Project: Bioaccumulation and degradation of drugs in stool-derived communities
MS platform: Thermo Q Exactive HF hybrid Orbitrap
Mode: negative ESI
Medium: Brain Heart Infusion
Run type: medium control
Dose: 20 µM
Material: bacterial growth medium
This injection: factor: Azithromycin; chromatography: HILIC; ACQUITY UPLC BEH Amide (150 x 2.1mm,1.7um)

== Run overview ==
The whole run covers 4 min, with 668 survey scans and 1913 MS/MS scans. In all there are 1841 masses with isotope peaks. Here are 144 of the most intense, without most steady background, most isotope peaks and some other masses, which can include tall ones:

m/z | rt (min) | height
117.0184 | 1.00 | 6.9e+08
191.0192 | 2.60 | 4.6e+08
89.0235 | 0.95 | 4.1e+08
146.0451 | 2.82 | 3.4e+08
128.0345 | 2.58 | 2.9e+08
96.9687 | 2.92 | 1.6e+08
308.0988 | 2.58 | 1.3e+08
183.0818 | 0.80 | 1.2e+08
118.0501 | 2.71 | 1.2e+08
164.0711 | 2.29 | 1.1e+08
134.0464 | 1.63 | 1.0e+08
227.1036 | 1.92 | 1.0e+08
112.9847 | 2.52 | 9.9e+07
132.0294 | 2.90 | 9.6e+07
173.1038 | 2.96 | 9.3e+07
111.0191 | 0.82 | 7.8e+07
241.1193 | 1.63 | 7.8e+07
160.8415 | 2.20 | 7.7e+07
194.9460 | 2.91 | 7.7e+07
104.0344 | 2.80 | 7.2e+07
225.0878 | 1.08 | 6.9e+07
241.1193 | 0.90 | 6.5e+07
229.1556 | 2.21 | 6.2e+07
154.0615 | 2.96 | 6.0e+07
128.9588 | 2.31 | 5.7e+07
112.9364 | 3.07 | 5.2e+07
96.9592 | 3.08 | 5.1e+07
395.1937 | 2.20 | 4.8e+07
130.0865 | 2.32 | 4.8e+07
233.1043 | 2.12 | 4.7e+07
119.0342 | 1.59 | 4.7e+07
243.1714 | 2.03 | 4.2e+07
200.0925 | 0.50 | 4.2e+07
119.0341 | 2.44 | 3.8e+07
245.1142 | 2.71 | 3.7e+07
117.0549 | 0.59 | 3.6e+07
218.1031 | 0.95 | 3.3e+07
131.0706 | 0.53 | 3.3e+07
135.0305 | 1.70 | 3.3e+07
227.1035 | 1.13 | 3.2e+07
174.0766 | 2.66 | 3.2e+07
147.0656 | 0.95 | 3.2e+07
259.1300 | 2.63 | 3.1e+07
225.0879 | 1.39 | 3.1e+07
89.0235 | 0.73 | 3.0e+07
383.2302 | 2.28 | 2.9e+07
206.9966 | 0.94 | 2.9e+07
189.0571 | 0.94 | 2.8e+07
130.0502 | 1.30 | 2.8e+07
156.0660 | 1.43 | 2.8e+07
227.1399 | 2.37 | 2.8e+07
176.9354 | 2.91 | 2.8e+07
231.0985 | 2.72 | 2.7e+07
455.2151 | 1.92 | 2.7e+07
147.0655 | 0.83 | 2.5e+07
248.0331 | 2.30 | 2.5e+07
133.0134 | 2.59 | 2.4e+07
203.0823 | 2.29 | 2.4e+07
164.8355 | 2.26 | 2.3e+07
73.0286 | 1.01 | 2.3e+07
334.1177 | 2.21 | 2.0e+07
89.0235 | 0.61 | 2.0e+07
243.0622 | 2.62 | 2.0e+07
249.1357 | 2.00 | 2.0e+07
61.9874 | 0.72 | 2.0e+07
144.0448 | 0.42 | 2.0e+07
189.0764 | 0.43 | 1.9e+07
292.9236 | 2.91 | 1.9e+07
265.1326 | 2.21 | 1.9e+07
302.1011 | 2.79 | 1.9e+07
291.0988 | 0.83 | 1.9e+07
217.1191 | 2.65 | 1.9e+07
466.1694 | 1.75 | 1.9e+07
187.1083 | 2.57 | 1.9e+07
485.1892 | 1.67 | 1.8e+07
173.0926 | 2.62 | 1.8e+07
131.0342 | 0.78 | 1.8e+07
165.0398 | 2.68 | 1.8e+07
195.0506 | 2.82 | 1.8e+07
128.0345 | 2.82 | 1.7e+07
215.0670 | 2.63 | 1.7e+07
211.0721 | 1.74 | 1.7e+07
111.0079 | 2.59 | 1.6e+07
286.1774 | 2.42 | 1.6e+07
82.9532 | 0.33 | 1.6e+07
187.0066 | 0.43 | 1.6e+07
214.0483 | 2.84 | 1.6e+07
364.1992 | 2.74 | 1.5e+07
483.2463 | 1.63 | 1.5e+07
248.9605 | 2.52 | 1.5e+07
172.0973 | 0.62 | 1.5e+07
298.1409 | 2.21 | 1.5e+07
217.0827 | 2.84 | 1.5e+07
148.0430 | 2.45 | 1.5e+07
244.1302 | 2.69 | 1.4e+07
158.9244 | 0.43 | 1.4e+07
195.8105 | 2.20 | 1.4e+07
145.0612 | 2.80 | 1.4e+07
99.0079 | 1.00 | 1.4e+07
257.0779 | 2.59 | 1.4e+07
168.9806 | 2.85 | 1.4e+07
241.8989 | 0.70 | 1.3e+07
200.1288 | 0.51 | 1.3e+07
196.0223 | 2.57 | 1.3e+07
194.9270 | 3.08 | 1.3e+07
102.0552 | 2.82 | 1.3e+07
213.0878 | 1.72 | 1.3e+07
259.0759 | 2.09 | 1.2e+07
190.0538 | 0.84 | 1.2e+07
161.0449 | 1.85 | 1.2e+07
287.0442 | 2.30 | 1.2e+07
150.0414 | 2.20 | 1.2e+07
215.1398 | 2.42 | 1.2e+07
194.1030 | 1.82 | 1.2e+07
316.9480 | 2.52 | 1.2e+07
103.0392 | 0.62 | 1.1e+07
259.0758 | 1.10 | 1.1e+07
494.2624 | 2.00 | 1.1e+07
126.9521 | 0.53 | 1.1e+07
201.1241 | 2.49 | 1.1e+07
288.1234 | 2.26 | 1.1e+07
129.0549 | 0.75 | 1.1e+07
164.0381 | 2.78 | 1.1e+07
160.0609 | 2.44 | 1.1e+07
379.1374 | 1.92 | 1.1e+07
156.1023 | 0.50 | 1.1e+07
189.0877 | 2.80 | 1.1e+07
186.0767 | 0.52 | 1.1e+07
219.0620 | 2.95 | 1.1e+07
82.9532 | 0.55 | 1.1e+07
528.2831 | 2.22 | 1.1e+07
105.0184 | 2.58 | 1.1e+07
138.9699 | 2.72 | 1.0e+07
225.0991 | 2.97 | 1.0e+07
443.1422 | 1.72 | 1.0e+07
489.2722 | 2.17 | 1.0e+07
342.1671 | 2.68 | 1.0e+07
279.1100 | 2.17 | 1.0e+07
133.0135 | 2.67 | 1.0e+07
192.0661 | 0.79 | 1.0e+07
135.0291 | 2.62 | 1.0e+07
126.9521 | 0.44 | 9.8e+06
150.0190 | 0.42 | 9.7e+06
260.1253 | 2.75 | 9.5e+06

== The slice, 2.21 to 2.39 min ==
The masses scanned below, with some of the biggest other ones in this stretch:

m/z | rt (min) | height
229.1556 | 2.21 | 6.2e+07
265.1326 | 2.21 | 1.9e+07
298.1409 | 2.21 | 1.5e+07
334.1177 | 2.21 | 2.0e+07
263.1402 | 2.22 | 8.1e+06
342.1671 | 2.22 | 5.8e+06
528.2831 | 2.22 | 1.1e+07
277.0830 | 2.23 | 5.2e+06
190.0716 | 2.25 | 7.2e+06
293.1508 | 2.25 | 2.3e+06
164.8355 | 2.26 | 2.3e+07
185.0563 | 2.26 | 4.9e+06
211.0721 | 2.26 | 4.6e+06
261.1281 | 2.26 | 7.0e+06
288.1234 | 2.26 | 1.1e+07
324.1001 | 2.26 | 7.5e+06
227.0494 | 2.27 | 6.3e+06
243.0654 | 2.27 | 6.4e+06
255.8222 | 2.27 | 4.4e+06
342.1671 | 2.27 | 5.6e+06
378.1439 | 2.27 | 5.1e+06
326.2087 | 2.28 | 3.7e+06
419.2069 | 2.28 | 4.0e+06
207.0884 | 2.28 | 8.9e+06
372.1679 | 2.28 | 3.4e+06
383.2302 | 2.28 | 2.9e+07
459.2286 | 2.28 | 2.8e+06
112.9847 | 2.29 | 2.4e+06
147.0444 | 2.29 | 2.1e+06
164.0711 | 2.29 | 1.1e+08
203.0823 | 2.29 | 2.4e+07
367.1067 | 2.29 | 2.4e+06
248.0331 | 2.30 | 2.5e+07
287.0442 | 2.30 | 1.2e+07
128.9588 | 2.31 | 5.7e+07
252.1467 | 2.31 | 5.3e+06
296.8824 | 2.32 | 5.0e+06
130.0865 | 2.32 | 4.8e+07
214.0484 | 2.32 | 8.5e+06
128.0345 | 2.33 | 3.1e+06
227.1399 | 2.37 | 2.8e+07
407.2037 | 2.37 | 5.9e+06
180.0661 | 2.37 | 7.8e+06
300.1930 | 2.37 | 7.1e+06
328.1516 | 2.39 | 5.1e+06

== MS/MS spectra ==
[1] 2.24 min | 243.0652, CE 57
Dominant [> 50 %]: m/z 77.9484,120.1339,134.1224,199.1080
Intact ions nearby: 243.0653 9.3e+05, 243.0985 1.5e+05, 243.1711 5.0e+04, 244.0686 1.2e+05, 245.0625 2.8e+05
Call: The ion is C9H12ClN4O2-. Another ion of the same compound would help confirm this. Some main peaks are unassigned, so the spectrum may be mixed.

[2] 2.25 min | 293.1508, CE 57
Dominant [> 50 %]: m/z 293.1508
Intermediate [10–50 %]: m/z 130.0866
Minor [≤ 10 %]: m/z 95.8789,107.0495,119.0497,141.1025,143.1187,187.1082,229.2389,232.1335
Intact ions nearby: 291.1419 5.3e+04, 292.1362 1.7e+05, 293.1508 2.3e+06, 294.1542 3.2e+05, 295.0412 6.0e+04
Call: [M-H]- of C15H22N2O4; a weak lead is H-Tyr-Leu-OH, CC(C)CC(NC(=O)C(N)Cc1ccc(O)cc1)C(=O)O or something close to it. Likely class: Carboxylic acids and derivatives.
Peak formulas, by exact mass: m/z 107.0495 C7H7O- loss of C8H14N2O3; m/z 119.0497 C8H7O- loss of C7H14N2O3; m/z 130.0866 C6H12NO2- loss of C9H9NO2; m/z 141.1025 C7H13N2O- loss of C8H8O3; m/z 143.1187 C7H15N2O- loss of C8H6O3; m/z 187.1082 C8H15N2O3- loss of C7H6O; m/z 232.1335 C14H18NO2- loss of CH3NO2; m/z 293.1508 precursor

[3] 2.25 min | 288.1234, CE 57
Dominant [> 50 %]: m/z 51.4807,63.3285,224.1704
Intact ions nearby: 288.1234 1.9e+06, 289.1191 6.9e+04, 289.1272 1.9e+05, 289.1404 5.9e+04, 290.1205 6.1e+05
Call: The ion is C11H19ClN5O2-. Another ion of the same compound would help confirm this. Some main peaks are unassigned, so the spectrum may be mixed.

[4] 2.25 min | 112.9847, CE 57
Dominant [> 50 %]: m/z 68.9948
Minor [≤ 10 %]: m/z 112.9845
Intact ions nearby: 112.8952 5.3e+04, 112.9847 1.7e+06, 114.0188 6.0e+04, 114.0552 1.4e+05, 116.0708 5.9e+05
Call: Likely Trifluoroacetic acid, O=C(O)C(F)(F)F (C2HF3O2, [M-H]-). A better scan would help confirm this.
Possible structures for C2HF3O2 [M-H]- (probability): Trifluoroacetic acid, O=C(O)C(F)(F)F: 0.78; something else: 0.22
Peak formulas, by exact mass: m/z 68.9948 CF3- loss of CO2; m/z 112.9845 precursor

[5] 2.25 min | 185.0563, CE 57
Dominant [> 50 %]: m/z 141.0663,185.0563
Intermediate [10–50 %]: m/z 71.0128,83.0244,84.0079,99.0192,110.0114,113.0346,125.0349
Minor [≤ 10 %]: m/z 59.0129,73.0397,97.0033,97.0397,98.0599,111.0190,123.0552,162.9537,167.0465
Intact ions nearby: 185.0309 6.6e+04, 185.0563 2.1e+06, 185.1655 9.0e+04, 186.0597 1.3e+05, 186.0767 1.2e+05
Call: The ion is C7H9N2O4-. Likely class: Carboxylic acids and derivatives.
Peak formulas, by exact mass: m/z 59.0129 C2H3O2- loss of C5H6N2O2; m/z 71.0128 C3H3O2- loss of C4H6N2O2; m/z 73.0397 C2H5N2O- loss of C5H4O3; m/z 83.0244 C3H3N2O- loss of C4H6O3; m/z 84.0079 C3H2NO2- loss of C4H7NO2; m/z 97.0033 C3HN2O2- loss of C4H8O2; m/z 97.0397 C4H5N2O- loss of C3H4O3; m/z 98.0599 C5H8NO- loss of C2HNO3; m/z 99.0192 C3H3N2O2- loss of C4H6O2; m/z 111.0190 C4H3N2O2- loss of C3H6O2; m/z 113.0346 C4H5N2O2- loss of C3H4O2; m/z 123.0552 C6H7N2O- loss of CH2O3; m/z 125.0349 C5H5N2O2- loss of C2H4O2; m/z 141.0663 C6H9N2O2- loss of CO2; m/z 167.0465 C7H7N2O3- loss of H2O; m/z 185.0563 precursor

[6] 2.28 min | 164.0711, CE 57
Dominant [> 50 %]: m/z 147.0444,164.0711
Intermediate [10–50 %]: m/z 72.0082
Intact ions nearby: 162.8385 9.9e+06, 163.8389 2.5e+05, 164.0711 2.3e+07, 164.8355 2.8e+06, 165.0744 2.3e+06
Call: The ion is C9H10NO2-. Likely class: Carboxylic acids and derivatives.
Peak formulas, by exact mass: m/z 72.0082 C2H2NO2- loss of C7H8; m/z 147.0444 C9H7O2- loss of NH3; m/z 164.0711 precursor

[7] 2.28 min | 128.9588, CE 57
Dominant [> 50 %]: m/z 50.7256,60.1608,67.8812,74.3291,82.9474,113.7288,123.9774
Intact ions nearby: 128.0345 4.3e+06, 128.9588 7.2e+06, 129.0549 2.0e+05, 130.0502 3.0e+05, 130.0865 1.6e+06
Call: Ion formula probably C3HN2S2-. Some main peaks are unassigned, so the spectrum may be mixed.

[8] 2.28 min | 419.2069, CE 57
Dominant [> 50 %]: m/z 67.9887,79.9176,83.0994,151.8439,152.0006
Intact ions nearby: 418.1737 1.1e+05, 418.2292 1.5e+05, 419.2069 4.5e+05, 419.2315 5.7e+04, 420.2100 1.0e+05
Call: Ion formula probably C23H31O7-. Some main peaks are unassigned, so the spectrum may be mixed.

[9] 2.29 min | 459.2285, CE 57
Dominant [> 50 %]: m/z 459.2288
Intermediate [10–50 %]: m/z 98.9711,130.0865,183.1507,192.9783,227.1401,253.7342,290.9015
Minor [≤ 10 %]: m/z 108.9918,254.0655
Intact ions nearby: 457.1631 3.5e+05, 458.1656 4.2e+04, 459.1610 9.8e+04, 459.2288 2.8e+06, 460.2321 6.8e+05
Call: C20H35N4O6S-; most likely C20H36N4O6S as [M-H]-. No structure assigned. A better scan would help confirm this.
Peak formulas, by exact mass: m/z 130.0865 C6H12NO2-; m/z 183.1507 C10H19N2O-; m/z 227.1401 C11H19N2O3-; m/z 254.0655 C11H12NO6-; m/z 459.2288 precursor

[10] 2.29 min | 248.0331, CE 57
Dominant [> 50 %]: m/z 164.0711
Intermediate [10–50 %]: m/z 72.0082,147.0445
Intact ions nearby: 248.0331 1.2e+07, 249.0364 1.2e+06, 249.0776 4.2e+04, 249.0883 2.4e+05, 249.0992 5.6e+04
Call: Fragments with one fitting formula: 72.0082 C2H2NO2-. Formula candidates: C9H11ClNO5- 0.19.

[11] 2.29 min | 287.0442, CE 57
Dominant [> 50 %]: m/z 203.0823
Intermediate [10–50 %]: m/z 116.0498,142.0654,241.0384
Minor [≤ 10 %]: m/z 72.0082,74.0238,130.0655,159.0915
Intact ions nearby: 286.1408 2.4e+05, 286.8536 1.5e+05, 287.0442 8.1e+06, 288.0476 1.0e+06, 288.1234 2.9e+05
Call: Neutral losses: CH2O2 to 241.0384. Fragments with one fitting formula: 130.0655 C9H8N-, 74.0238 C2H4NO2-, 72.0082 C2H2NO2-. Formula candidates: C11H12ClN2O5- 0.24.

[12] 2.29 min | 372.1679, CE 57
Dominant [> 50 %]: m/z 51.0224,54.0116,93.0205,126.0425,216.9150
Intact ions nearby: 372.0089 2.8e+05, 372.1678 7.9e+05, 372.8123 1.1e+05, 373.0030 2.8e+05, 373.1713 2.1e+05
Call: Ion formula probably C15H28ClN3NaO4-. Another ion of the same compound would help confirm this.
Peak formulas, by exact mass: m/z 93.0205 C2H6ClN2-

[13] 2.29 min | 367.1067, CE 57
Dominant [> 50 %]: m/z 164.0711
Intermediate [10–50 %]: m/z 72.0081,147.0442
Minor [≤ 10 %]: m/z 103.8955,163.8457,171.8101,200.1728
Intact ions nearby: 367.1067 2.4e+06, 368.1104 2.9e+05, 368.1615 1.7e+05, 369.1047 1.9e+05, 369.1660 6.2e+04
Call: Ion formula probably C17H19O9-. A better scan would help confirm this. Some main peaks are unassigned, so the spectrum may be mixed.

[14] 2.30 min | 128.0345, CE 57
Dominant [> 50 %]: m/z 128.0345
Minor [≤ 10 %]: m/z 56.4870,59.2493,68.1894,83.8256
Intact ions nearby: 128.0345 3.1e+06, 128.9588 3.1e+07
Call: Ion formula probably C5H6NO3-. A better scan would help confirm this.

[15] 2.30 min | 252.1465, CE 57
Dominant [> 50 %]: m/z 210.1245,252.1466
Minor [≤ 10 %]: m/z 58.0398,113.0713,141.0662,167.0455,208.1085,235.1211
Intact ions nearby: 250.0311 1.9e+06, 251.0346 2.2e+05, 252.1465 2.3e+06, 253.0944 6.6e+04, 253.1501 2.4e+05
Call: [M-H]- of C11H19N5O2; a weak lead is Verpacamide A, NC(N)=NCCCC1NC(=O)C2CCCN2C1=O or something close to it.
Peak formulas, by exact mass: m/z 113.0713 C5H9N2O- loss of C6H9N3O; m/z 141.0662 C6H9N2O2- loss of C5H9N3; m/z 210.1245 C10H16N3O2- loss of CH2N2; m/z 252.1466 precursor

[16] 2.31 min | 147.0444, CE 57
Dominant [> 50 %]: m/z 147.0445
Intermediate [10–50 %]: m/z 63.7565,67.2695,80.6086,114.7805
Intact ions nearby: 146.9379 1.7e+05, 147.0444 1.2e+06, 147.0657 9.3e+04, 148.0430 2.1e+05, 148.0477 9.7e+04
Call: Elutes with scan 6, whose fragments include this mass, so it may be a piece formed before the scan. Without that clue: The ion is C9H7O2-. Possibly formed in the source.

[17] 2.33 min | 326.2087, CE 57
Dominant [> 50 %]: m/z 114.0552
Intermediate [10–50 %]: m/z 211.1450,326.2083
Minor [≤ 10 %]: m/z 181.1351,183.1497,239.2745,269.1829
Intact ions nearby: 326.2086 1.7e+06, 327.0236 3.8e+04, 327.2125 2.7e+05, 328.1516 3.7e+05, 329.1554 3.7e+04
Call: C16H28N3O4-; most likely C16H29N3O4 as [M-H]-. No structure assigned.
Peak formulas, by exact mass: m/z 114.0552 C5H8NO2-; m/z 181.1351 C10H17N2O- loss of C6H11NO3; m/z 183.1497 C10H19N2O- loss of C6H9NO3; m/z 211.1450 C11H19N2O2- loss of C5H9NO2; m/z 326.2083 precursor

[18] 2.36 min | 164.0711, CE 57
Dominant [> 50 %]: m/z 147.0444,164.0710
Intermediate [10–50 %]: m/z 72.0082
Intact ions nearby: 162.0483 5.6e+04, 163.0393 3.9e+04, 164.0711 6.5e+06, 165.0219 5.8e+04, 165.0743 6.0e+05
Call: C9H11NO2, seen as [M-H]-; assigned to Phenylalanine, NC(Cc1ccccc1)C(=O)O. Likely class: Carboxylic acids and derivatives.
Possible structures for C9H11NO2 [M-H]- (probability): Phenylalanine, NC(Cc1ccccc1)C(=O)O: 0.94; something else: 0.06
Peak formulas, by exact mass: m/z 72.0082 C2H2NO2- loss of C7H8; m/z 147.0444 C9H7O2- loss of NH3; m/z 164.0710 precursor

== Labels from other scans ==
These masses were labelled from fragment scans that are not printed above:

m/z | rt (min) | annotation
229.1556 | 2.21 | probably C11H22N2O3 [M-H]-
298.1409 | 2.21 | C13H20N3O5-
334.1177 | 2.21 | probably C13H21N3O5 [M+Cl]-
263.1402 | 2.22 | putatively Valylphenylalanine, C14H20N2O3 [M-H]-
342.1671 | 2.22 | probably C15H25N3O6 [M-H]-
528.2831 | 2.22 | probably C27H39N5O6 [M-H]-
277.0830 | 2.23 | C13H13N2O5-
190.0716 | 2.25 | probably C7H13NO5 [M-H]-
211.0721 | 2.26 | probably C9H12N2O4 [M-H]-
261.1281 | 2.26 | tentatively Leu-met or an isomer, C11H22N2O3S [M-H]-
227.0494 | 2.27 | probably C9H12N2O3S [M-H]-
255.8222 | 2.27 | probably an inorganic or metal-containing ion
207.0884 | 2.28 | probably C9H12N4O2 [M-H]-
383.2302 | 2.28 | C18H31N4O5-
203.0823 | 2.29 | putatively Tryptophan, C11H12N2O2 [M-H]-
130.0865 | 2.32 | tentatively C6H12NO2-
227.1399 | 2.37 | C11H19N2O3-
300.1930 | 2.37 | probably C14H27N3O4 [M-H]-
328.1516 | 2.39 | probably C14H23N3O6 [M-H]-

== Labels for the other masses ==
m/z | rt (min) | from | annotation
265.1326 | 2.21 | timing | probably [M+Cl]- of the molecule that gives 229.1556 (C11H22N2O3)
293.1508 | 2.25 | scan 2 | tentatively H-Tyr-Leu-OH or an isomer, C15H22N2O4 [M-H]-
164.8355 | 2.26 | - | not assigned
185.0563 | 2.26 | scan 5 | C7H9N2O4-
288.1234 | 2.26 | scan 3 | probably C11H19ClN5O2- (the spectrum may be mixed)
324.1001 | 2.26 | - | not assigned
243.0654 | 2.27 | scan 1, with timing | probably [M+Cl]- of the molecule that gives 207.0884 (C9H12N4O2)
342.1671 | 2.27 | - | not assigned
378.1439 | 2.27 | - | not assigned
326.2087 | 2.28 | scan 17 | probably C16H29N3O4 [M-H]-
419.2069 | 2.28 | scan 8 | tentatively C23H31O7- (the spectrum may be mixed)
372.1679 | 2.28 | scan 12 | tentatively C15H28ClN3NaO4-
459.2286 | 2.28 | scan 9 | probably C20H36N4O6S [M-H]-
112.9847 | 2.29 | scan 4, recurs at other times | likely Trifluoroacetic acid, C2HF3O2 [M-H]-, usually a lab contaminant (perhaps background, or a peak's tail)
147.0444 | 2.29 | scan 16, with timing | C9H7O2-, probably an in-source fragment of the molecule that gives 164.0711 (Phenylalanine)
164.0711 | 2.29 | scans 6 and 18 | Phenylalanine, C9H11NO2 [M-H]-
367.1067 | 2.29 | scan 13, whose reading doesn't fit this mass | not assigned
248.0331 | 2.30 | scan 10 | not assigned
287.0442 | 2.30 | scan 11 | not assigned
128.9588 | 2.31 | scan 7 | tentatively C3HN2S2- (the spectrum may be mixed)
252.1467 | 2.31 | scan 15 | tentatively Verpacamide A or an isomer, C11H19N5O2 [M-H]-
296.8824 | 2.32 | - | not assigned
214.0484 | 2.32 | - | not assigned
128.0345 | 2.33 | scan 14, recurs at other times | tentatively C5H6NO3- (perhaps background, or a peak's tail)
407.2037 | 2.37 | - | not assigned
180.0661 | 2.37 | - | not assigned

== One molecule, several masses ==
- At 2.21 min, 2 masses probably come from one molecule, C11H22N2O3: 229.1556 [M-H]- and 265.1326 [M+Cl]-.
- At 2.28 min, 2 masses probably come from one molecule, C9H12N4O2: 207.0884 [M-H]- and 243.0654 [M+Cl]-.
- At 2.29 min, 2 masses probably come from one molecule, Phenylalanine (C9H11NO2): 164.0711 [M-H]- and 147.0444 fragment.